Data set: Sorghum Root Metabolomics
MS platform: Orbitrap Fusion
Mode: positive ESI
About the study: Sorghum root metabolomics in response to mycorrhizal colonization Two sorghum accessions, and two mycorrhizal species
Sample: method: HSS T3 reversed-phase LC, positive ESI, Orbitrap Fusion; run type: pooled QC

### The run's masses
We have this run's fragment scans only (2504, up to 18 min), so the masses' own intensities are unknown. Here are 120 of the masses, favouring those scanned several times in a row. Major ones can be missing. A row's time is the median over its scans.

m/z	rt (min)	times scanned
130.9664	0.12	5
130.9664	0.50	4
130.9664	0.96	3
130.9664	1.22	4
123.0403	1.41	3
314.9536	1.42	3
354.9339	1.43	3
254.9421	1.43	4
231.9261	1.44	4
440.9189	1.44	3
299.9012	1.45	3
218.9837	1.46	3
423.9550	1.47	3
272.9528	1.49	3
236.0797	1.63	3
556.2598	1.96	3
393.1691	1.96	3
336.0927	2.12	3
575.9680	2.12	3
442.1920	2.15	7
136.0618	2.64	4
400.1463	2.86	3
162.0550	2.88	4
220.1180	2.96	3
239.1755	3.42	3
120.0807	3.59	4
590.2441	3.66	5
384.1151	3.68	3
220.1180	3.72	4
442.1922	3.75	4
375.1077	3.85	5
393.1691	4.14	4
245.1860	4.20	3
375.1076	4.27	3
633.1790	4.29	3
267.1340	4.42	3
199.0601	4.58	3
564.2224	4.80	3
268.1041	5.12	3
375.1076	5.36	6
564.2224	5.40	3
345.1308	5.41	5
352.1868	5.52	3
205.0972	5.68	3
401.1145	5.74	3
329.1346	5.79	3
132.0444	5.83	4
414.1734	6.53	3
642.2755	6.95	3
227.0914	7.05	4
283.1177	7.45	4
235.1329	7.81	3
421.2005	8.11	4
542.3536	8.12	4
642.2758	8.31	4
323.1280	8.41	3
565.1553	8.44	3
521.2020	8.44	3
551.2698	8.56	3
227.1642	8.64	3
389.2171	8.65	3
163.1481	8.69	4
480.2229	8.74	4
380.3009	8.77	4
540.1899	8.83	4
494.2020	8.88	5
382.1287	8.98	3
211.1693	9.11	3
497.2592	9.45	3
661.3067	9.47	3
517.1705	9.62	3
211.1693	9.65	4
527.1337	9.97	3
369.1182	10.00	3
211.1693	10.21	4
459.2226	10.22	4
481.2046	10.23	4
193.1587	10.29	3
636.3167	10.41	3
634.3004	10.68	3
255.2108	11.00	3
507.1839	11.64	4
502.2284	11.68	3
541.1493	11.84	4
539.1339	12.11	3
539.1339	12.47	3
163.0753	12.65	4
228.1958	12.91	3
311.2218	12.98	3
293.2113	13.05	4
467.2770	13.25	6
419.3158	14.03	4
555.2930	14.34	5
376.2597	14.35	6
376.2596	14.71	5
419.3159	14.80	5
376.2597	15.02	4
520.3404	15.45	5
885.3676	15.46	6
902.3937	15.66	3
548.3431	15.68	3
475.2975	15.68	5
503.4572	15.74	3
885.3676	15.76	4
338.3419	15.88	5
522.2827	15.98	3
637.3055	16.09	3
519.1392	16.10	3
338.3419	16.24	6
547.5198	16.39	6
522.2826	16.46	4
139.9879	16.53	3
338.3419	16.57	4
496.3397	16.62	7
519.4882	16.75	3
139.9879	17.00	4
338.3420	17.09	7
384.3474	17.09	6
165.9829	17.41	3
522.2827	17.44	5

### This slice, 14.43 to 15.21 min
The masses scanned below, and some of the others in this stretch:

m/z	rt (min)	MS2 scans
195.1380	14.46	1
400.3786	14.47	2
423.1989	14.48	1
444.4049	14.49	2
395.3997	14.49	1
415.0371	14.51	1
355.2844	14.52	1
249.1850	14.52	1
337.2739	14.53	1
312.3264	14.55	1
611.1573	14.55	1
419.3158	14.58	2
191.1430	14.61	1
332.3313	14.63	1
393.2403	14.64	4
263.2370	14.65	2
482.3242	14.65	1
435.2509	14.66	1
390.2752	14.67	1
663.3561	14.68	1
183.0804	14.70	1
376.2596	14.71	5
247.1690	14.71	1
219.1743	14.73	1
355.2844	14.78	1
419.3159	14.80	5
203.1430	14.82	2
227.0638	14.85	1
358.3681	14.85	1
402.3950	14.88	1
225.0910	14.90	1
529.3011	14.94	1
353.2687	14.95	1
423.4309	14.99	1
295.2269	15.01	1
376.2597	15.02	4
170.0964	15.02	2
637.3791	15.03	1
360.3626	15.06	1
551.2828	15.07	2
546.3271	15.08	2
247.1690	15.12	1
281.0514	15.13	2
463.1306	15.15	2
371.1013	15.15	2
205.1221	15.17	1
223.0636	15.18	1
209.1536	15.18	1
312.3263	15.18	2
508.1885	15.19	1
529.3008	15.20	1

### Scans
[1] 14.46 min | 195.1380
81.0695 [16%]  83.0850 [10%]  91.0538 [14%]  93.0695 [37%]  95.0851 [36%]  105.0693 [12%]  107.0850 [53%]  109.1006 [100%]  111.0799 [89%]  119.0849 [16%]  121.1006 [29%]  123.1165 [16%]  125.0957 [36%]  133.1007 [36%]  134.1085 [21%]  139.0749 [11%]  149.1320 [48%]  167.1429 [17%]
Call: Likely formula C12H18O2 ([M+H]+, ion C12H19O2+). (p = 0.85).
Peak formulas, by exact mass:
  167.1429: C11H19O+ (CO lost)
  149.1320: C11H17+ (CH2O2 lost)
  139.0749: C8H11O2+ (C4H8 lost)
  134.1085: C10H14+•
  133.1007: C10H13+ (C2H6O2 lost)
  125.0957: C8H13O+ (C4H6O lost)
  123.1165: C9H15+ (C3H4O2 lost)
  121.1006: C9H13+ (C3H6O2 lost)
  119.0849: C9H11+ (C3H8O2 lost)
  111.0799: C7H11O+ (C5H8O lost)
  109.1006: C8H13+ (C4H6O2 lost)
  107.0850: C8H11+ (C4H8O2 lost)
  105.0693: C8H9+ (C4H10O2 lost)
  95.0851: C7H11+ (C5H8O2 lost)
  93.0695: C7H9+ (C5H10O2 lost)
  91.0538: C7H7+ (C5H12O2 lost)
  83.0850: C6H11+ (C6H8O2 lost)
  81.0695: C6H9+ (C6H10O2 lost)

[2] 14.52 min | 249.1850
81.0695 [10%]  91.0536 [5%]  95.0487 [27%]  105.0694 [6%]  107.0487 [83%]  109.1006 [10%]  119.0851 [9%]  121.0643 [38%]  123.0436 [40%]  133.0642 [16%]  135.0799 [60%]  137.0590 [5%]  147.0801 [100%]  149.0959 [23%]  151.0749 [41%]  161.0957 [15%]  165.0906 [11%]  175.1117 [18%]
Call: Likely formula C16H24O2 ([M+H]+, ion C16H25O2+). (p = 0.92). Class: Organooxygen compounds.
Peak formulas, by exact mass:
  175.1117: C12H15O+ (C4H10O lost)
  165.0906: C10H13O2+ (C6H12 lost)
  161.0957: C11H13O+ (C5H12O lost)
  151.0749: C9H11O2+ (C7H14 lost)
  149.0959: C10H13O+ (C6H12O lost)
  147.0801: C10H11O+ (C6H14O lost)
  137.0590: C8H9O2+ (C8H16 lost)
  135.0799: C9H11O+ (C7H14O lost)
  133.0642: C9H9O+ (C7H16O lost)
  123.0436: C7H7O2+ (C9H18 lost)
  121.0643: C8H9O+ (C8H16O lost)
  119.0851: C9H11+ (C7H14O2 lost)
  109.1006: C8H13+ (C8H12O2 lost)
  107.0487: C7H7O+ (C9H18O lost)
  105.0694: C8H9+ (C8H16O2 lost)
  95.0487: C6H7O+ (C10H18O lost)
  91.0536: C7H7+ (C9H18O2 lost)
  81.0695: C6H9+ (C10H16O2 lost)

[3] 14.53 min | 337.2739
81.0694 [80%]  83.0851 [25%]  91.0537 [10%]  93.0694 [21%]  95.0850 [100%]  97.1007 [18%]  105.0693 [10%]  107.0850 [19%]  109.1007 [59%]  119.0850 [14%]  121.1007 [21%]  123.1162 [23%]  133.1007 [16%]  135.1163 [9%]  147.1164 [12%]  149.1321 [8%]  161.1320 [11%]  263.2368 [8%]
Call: The ion is C21H37O3+. (p = 1.00).
Peak formulas, by exact mass:
  263.2368: C18H31O+ (C3H6O2 lost)
  161.1320: C12H17+ (C9H20O3 lost)
  149.1321: C11H17+ (C10H20O3 lost)
  147.1164: C11H15+ (C10H22O3 lost)
  135.1163: C10H15+
  133.1007: C10H13+
  123.1162: C9H15+
  121.1007: C9H13+
  119.0850: C9H11+
  109.1007: C8H13+
  107.0850: C8H11+
  105.0693: C8H9+
  97.1007: C7H13+
  95.0850: C7H11+
  93.0694: C7H9+
  91.0537: C7H7+
  83.0851: C6H11+
  81.0694: C6H9+

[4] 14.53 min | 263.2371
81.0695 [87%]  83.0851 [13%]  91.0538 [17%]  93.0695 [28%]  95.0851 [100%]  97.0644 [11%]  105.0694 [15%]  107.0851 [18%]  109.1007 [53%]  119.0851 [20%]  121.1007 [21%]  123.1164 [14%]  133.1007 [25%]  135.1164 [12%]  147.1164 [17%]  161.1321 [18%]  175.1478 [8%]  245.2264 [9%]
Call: The ion is C18H31O+. (p = 1.00). Class: Fatty Acyls.
Peak formulas, by exact mass:
  245.2264: C18H29+ (H2O lost)
  175.1478: C13H19+ (C5H12O lost)
  161.1321: C12H17+ (C6H14O lost)
  147.1164: C11H15+ (C7H16O lost)
  135.1164: C10H15+ (C8H16O lost)
  133.1007: C10H13+ (C8H18O lost)
  123.1164: C9H15+ (C9H16O lost)
  121.1007: C9H13+ (C9H18O lost)
  119.0851: C9H11+ (C9H20O lost)
  109.1007: C8H13+ (C10H18O lost)
  107.0851: C8H11+ (C10H20O lost)
  105.0694: C8H9+ (C10H22O lost)
  97.0644: C6H9O+ (C12H22 lost)
  95.0851: C7H11+ (C11H20O lost)
  93.0695: C7H9+ (C11H22O lost)
  91.0538: C7H7+ (C11H24O lost)
  83.0851: C6H11+ (C12H20O lost)
  81.0695: C6H9+ (C12H22O lost)

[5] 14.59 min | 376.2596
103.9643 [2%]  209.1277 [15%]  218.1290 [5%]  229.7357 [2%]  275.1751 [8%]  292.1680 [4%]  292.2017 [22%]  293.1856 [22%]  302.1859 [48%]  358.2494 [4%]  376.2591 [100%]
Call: The ion is C21H34N3O3+. (p = 0.93).
Peak formulas, by exact mass:
  376.2591: C21H34N3O3+ precursor
  302.1859: C17H24N3O2+ (C4H10O lost)
  293.1856: C16H25N2O3+ (C5H9N lost)
  292.2017: C16H26N3O2+ (C5H8O lost)
  275.1751: C16H23N2O2+ (C5H11NO lost)
  218.1290: C12H16N3O+ (C9H18O2 lost)
  209.1277: C11H17N2O2+ (C10H17NO lost)

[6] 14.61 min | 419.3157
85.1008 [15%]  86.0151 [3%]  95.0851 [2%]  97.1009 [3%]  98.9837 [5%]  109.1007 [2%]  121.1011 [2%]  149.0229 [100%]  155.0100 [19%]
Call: The ion is C26H43O4+. (p = 0.96). Class: Benzene and substituted derivatives.
Candidates for C26H42O4 [M+H]+, with the chance of each:
  Octyl decyl phthalate, CCCCCCCCCCOC(=O)c1ccccc1C(=O)OCCCCCCCC, p=5%
  Diisononyl phthalate, CC(C)CCCCCCOC(=O)c1ccccc1C(=O)OCCCCCCC(C)C, p=4%
  Dinonyl phthalate, CCCCCCCCCOC(=O)c1ccccc1C(=O)OCCCCCCCCC, p=3%
  not listed, p=88%
Peak formulas, by exact mass:
  149.0229: C8H5O3+
  85.1008: C6H13+

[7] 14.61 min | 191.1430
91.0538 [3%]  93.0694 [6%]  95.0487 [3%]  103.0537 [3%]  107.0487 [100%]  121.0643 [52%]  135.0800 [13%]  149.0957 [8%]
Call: The ion is C13H19O+. (p = 1.00).
Peak formulas, by exact mass:
  149.0957: C10H13O+ (C3H6 lost)
  135.0800: C9H11O+ (C4H8 lost)
  121.0643: C8H9O+ (C5H10 lost)
  107.0487: C7H7O+ (C6H12 lost)
  93.0694: C7H9+ (C6H10O lost)

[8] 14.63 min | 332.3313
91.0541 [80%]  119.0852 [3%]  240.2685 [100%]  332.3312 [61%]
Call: [M]+ of C23H42N: Benzyl-dimethyl-tetradecylammonium, CCCCCCCCCCCCCC[N+](C)(C)Cc1ccccc1, or an isomer much like it. (p = 0.98). Class: Benzene and substituted derivatives.
Peak formulas, by exact mass:
  332.3312: C23H42N+ precursor
  240.2685: C16H34N+ (C7H8 lost)
  91.0541: C7H7+

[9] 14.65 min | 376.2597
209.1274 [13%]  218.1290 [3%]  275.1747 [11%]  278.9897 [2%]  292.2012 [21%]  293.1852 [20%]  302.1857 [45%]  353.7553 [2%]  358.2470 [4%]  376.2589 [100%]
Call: The ion is C21H34N3O3+. (p = 0.93).
Peak formulas, by exact mass:
  376.2589: C21H34N3O3+ precursor
  358.2470: C21H32N3O2+ (H2O lost)
  302.1857: C17H24N3O2+ (C4H10O lost)
  293.1852: C16H25N2O3+ (C5H9N lost)
  292.2012: C16H26N3O2+ (C5H8O lost)
  275.1747: C16H23N2O2+ (C5H11NO lost)
  209.1274: C11H17N2O2+ (C10H17NO lost)

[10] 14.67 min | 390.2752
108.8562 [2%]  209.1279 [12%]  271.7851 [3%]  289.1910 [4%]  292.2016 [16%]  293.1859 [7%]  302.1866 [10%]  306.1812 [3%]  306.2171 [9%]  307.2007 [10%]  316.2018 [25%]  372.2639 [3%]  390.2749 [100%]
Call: The ion is C22H36N3O3+. (p = 1.00).
Peak formulas, by exact mass:
  390.2749: C22H36N3O3+ precursor
  372.2639: C22H34N3O2+ (H2O lost)
  316.2018: C18H26N3O2+ (C4H10O lost)
  307.2007: C17H27N2O3+ (C5H9N lost)
  306.2171: C17H28N3O2+ (C5H8O lost)
  306.1812: C16H24N3O3+ (C6H12 lost)
  302.1866: C19H26O3+•
  293.1859: C16H25N2O3+ (C6H11N lost)
  292.2016: C16H26N3O2+ (C6H10O lost)
  289.1910: C17H25N2O2+ (C5H11NO lost)
  209.1279: C11H17N2O2+ (C11H19NO lost)

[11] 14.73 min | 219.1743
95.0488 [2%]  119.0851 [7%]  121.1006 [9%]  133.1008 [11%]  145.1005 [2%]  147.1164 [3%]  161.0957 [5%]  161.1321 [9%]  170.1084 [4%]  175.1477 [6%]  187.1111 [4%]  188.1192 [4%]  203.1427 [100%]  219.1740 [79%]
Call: The ion is C15H23O+. (p = 1.00). Class: Benzene and substituted derivatives.
Peak formulas, by exact mass:
  219.1740: C15H23O+ precursor
  203.1427: C14H19O+ (CH4 lost)
  175.1477: C13H19+ (C2H4O lost)
  161.1321: C12H17+ (C3H6O lost)
  161.0957: C11H13O+ (C4H10 lost)
  133.1008: C10H13+ (C5H10O lost)
  121.1006: C9H13+ (C6H10O lost)
  119.0851: C9H11+ (C6H12O lost)

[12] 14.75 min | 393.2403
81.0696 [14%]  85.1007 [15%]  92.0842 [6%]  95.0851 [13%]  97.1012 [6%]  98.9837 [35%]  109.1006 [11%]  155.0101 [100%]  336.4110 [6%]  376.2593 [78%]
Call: The ion is C21H38KO4+. This ion alone may not settle the call. (p = 0.92).
Peak formulas, by exact mass:
  155.0101: C5H8KO3+
  109.1006: C8H13+
  98.9837: C2H4KO2+
  97.1012: C7H13+
  95.0851: C7H11+
  85.1007: C6H13+
  81.0696: C6H9+

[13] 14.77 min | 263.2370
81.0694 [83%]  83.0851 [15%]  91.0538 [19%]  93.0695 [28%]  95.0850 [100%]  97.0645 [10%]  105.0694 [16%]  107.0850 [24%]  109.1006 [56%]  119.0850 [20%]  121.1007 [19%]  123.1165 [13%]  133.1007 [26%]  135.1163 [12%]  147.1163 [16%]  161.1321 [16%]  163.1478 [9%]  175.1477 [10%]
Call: The ion is C18H31O+. (p = 1.00). Class: Fatty Acyls.
Peak formulas, by exact mass:
  175.1477: C13H19+ (C5H12O lost)
  163.1478: C12H19+ (C6H12O lost)
  161.1321: C12H17+ (C6H14O lost)
  147.1163: C11H15+ (C7H16O lost)
  135.1163: C10H15+ (C8H16O lost)
  133.1007: C10H13+ (C8H18O lost)
  123.1165: C9H15+ (C9H16O lost)
  121.1007: C9H13+ (C9H18O lost)
  119.0850: C9H11+ (C9H20O lost)
  109.1006: C8H13+ (C10H18O lost)
  107.0850: C8H11+ (C10H20O lost)
  105.0694: C8H9+ (C10H22O lost)
  97.0645: C6H9O+ (C12H22 lost)
  95.0850: C7H11+ (C11H20O lost)
  93.0695: C7H9+ (C11H22O lost)
  91.0538: C7H7+ (C11H24O lost)
  83.0851: C6H11+ (C12H20O lost)
  81.0694: C6H9+ (C12H22O lost)

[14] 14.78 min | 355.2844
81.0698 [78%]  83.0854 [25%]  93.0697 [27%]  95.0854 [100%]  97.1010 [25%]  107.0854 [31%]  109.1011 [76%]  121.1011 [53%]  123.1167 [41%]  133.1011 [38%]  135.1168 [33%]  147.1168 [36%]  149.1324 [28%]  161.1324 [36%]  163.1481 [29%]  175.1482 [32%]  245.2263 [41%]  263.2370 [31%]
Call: The ion is C21H39O4+. (p = 1.00).
Peak formulas, by exact mass:
  263.2370: C18H31O+ (C3H8O3 lost)
  245.2263: C18H29+
  175.1482: C13H19+
  163.1481: C12H19+ (C9H20O4 lost)
  161.1324: C12H17+
  149.1324: C11H17+
  147.1168: C11H15+
  135.1168: C10H15+
  133.1011: C10H13+
  123.1167: C9H15+
  121.1011: C9H13+
  109.1011: C8H13+
  107.0854: C8H11+
  97.1010: C7H13+
  95.0854: C7H11+
  93.0697: C7H9+
  83.0854: C6H11+
  81.0698: C6H9+

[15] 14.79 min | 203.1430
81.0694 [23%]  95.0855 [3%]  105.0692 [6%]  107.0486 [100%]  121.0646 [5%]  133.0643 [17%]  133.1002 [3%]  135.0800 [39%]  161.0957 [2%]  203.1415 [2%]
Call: The ion is C14H19O+. May be an in-source fragment. (p = 1.00).
Peak formulas, by exact mass:
  203.1415: C14H19O+ precursor
  135.0800: C9H11O+ (C5H8 lost)
  133.0643: C9H9O+ (C5H10 lost)
  121.0646: C8H9O+ (C6H10 lost)
  107.0486: C7H7O+ (C7H12 lost)
  105.0692: C8H9+ (C6H10O lost)
  81.0694: C6H9+ (C8H10O lost)

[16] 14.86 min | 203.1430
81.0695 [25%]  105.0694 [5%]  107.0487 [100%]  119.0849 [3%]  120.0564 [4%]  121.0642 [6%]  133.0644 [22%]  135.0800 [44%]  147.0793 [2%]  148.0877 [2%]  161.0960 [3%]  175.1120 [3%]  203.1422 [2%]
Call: The ion is C14H19O+. (p = 1.00).
Peak formulas, by exact mass:
  203.1422: C14H19O+ precursor
  135.0800: C9H11O+ (C5H8 lost)
  133.0644: C9H9O+ (C5H10 lost)
  121.0642: C8H9O+ (C6H10 lost)
  107.0487: C7H7O+ (C7H12 lost)
  105.0694: C8H9+ (C6H10O lost)
  81.0695: C6H9+ (C8H10O lost)

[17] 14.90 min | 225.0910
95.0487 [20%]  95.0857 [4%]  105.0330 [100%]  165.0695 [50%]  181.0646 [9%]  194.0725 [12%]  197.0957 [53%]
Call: The ion is C15H13O2+. (p = 1.00).
Candidates for C15H14O3 [M+H-H2O]+, with the chance of each:
  methyl 2-hydroxy-2,2-diphenylacetate, COC(=O)C(O)(c1ccccc1)c1ccccc1, p=12%
  2-hydroxy-2-methoxy-1,2-diphenylethanone, COC(O)(C(=O)c1ccccc1)c1ccccc1 (in silico), p=6%
  not listed, p=82%
Peak formulas, by exact mass:
  197.0957: C14H13O+ (CO lost)
  194.0725: C14H10O+•
  181.0646: C13H9O+ (C2H4O lost)
  165.0695: C13H9+ (C2H4O2 lost)
  105.0330: C7H5O+ (C8H8O lost)
  95.0487: C6H7O+ (C9H6O lost)

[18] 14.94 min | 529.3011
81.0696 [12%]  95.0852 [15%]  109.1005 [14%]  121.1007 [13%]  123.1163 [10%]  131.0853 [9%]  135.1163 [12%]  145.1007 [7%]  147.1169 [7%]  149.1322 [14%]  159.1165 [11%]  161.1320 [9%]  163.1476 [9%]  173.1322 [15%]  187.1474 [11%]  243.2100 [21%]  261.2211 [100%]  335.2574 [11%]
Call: Likely formula C27H44O10 ([M+H]+, ion C27H45O10+). (p = 0.90). Class: Fatty Acyls.
Peak formulas, by exact mass:
  335.2574: C21H35O3+ (C6H10O7 lost)
  261.2211: C18H29O+
  243.2100: C18H27+
  187.1474: C14H19+
  173.1322: C13H17+
  163.1476: C12H19+
  161.1320: C12H17+
  159.1165: C12H15+
  149.1322: C11H17+
  147.1169: C11H15+
  145.1007: C11H13+
  135.1163: C10H15+
  131.0853: C10H11+
  123.1163: C9H15+
  121.1007: C9H13+
  109.1005: C8H13+
  95.0852: C7H11+
  81.0696: C6H9+

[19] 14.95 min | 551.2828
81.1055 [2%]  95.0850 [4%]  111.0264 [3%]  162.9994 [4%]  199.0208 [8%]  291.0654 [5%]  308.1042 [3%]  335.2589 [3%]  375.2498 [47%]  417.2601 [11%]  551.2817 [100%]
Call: Likely formula C27H44O10 ([M+Na]+, ion C27H44NaO10+). (p = 0.96).
Peak formulas, by exact mass:
  551.2817: C27H44NaO10+ precursor
  417.2601: C23H38NaO5+ (C4H6O5 lost)
  375.2498: C21H36NaO4+ (C6H8O6 lost)
  199.0208: C6H8NaO6+
  162.9994: C6H4NaO4+
  95.0850: C7H11+

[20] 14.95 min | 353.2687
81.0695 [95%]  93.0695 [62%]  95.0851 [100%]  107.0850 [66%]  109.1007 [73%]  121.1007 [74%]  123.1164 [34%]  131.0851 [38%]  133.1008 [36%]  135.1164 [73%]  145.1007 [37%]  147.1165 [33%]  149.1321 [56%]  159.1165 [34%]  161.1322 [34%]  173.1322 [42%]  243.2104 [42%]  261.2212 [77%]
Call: The ion is C21H37O4+. (p = 1.00). Class: Fatty Acyls. May be an in-source fragment.
Peak formulas, by exact mass:
  261.2212: C18H29O+ (C3H8O3 lost)
  243.2104: C18H27+
  173.1322: C13H17+
  161.1322: C12H17+ (C9H20O4 lost)
  159.1165: C12H15+
  149.1321: C11H17+
  147.1165: C11H15+
  145.1007: C11H13+
  135.1164: C10H15+
  133.1008: C10H13+
  131.0851: C10H11+
  123.1164: C9H15+
  121.1007: C9H13+
  109.1007: C8H13+
  107.0850: C8H11+
  95.0851: C7H11+
  93.0695: C7H9+
  81.0695: C6H9+

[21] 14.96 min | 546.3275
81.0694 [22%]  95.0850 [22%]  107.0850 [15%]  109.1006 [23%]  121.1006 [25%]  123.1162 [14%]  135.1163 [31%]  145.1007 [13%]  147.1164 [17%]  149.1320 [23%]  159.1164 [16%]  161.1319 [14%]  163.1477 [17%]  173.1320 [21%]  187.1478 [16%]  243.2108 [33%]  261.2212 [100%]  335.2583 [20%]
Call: Comes out with scan 19, and together they fit one molecule, C27H44O10, as [M+Na]+ there and [M+NH4]+ here. That would make the ion C27H48NO10+.
Peak formulas, by exact mass:
  261.2212: C18H29O+
  243.2108: C18H27+
  187.1478: C14H19+
  173.1320: C13H17+
  163.1477: C12H19+
  161.1319: C12H17+
  159.1164: C12H15+
  149.1320: C11H17+
  147.1164: C11H15+
  145.1007: C11H13+
  135.1163: C10H15+
  123.1162: C9H15+
  121.1006: C9H13+
  109.1006: C8H13+
  107.0850: C8H11+
  95.0850: C7H11+
  81.0694: C6H9+

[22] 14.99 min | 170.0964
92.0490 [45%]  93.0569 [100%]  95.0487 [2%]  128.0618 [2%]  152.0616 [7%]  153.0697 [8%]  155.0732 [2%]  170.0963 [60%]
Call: The ion is C12H12N+. (p = 1.00). Class: Benzene and substituted derivatives.
Peak formulas, by exact mass:
  170.0963: C12H12N+ precursor
  153.0697: C12H9+ (NH3 lost)
  93.0569: C6H7N+•
  92.0490: C6H6N+ (C6H6 lost)

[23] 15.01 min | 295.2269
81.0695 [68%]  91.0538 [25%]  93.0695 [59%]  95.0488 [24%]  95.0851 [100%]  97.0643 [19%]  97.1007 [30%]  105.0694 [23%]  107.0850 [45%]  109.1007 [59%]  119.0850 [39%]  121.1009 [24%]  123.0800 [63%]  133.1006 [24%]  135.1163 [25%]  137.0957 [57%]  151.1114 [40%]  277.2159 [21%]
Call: The ion is C18H31O3+. May be an in-source fragment. (p = 1.00).
Peak formulas, by exact mass:
  277.2159: C18H29O2+ (H2O lost)
  151.1114: C10H15O+ (C8H16O2 lost)
  137.0957: C9H13O+ (C9H18O2 lost)
  135.1163: C10H15+ (C8H16O3 lost)
  133.1006: C10H13+ (C8H18O3 lost)
  123.0800: C8H11O+ (C10H20O2 lost)
  121.1009: C9H13+ (C9H18O3 lost)
  119.0850: C9H11+ (C9H20O3 lost)
  109.1007: C8H13+ (C10H18O3 lost)
  107.0850: C8H11+ (C10H20O3 lost)
  105.0694: C8H9+ (C10H22O3 lost)
  97.1007: C7H13+ (C11H18O3 lost)
  97.0643: C6H9O+ (C12H22O2 lost)
  95.0851: C7H11+
  95.0488: C6H7O+
  93.0695: C7H9+
  91.0538: C7H7+
  81.0695: C6H9+

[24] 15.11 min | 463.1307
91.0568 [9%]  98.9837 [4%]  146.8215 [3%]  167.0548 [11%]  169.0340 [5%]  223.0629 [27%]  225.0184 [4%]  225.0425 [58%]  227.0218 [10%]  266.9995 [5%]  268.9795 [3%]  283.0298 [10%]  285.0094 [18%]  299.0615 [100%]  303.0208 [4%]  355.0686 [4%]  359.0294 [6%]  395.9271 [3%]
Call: Reads as siloxane background ion. (p = 0.92)

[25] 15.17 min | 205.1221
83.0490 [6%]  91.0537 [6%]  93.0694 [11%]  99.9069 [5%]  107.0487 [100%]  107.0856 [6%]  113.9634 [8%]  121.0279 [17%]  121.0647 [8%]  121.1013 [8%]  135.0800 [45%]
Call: The ion is C13H17O2+. (p = 0.90).
Peak formulas, by exact mass:
  135.0800: C9H11O+ (C4H6O lost)
  121.1013: C9H13+ (C4H4O2 lost)
  121.0647: C8H9O+ (C5H8O lost)
  121.0279: C7H5O2+ (C6H12 lost)
  107.0856: C8H11+ (C5H6O2 lost)
  107.0487: C7H7O+ (C6H10O lost)
  93.0694: C7H9+ (C6H8O2 lost)
  91.0537: C7H7+ (C6H10O2 lost)
  83.0490: C5H7O+ (C8H10O lost)

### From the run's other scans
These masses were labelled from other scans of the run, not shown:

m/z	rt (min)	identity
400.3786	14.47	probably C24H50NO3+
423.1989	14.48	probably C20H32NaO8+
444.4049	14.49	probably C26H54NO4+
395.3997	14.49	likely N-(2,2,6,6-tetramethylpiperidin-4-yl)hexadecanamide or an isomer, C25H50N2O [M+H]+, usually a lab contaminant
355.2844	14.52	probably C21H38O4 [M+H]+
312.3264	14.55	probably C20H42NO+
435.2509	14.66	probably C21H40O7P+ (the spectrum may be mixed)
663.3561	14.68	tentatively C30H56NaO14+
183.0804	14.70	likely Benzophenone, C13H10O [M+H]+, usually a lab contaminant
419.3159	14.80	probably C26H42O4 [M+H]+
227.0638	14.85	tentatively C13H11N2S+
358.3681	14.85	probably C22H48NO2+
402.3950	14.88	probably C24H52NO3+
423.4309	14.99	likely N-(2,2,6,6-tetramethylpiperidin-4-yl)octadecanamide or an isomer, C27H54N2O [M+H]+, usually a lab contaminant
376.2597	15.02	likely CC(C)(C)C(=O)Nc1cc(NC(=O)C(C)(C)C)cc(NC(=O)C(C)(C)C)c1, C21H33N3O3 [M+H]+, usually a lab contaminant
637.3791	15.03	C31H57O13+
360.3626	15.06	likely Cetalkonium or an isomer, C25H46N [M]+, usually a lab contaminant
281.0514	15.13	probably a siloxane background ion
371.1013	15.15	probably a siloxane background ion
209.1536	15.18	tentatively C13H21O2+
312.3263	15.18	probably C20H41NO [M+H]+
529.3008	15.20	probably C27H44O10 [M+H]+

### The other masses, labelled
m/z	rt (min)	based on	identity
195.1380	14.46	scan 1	probably C12H18O2 [M+H]+
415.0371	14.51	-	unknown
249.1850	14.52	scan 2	probably C16H24O2 [M+H]+
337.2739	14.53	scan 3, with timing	probably [M+H-H2O]+ of the molecule that gives 355.2844 (C21H38O4)
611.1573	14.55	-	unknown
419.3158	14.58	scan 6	C26H43O4+
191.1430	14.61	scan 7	C13H19O+
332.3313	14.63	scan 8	Benzyl-dimethyl-tetradecylammonium or an isomer, C23H42N [M]+, usually a lab contaminant
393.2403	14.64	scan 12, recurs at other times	probably C21H38KO4+ (perhaps background, or a peak's tail)
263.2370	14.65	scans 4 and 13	C18H31O+
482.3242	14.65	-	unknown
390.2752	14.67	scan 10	C22H36N3O3+
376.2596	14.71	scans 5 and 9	C21H34N3O3+
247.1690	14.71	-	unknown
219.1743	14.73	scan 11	C15H23O+
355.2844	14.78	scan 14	C21H39O4+
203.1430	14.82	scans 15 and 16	C14H19O+
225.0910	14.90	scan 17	C15H13O2+
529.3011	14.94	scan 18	probably C27H44O10 [M+H]+
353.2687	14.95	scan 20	C21H37O4+
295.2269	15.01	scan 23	C18H31O3+
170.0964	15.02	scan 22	C12H12N+
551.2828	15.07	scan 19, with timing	probably [M+Na]+ of the molecule that gives 546.3271 (C27H44O10)
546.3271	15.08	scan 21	probably C27H44O10 [M+NH4]+
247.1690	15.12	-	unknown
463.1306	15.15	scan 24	probably a siloxane background ion
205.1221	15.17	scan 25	C13H17O2+
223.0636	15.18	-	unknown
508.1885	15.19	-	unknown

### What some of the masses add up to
- At 14.52 min, 2 masses probably come from one molecule, C21H38O4: 355.2844 [M+H]+ and 337.2739 [M+H-H2O]+.
- At 15.08 min, 2 masses probably come from one molecule, C27H44O10: 546.3271 [M+NH4]+ and 551.2828 [M+Na]+.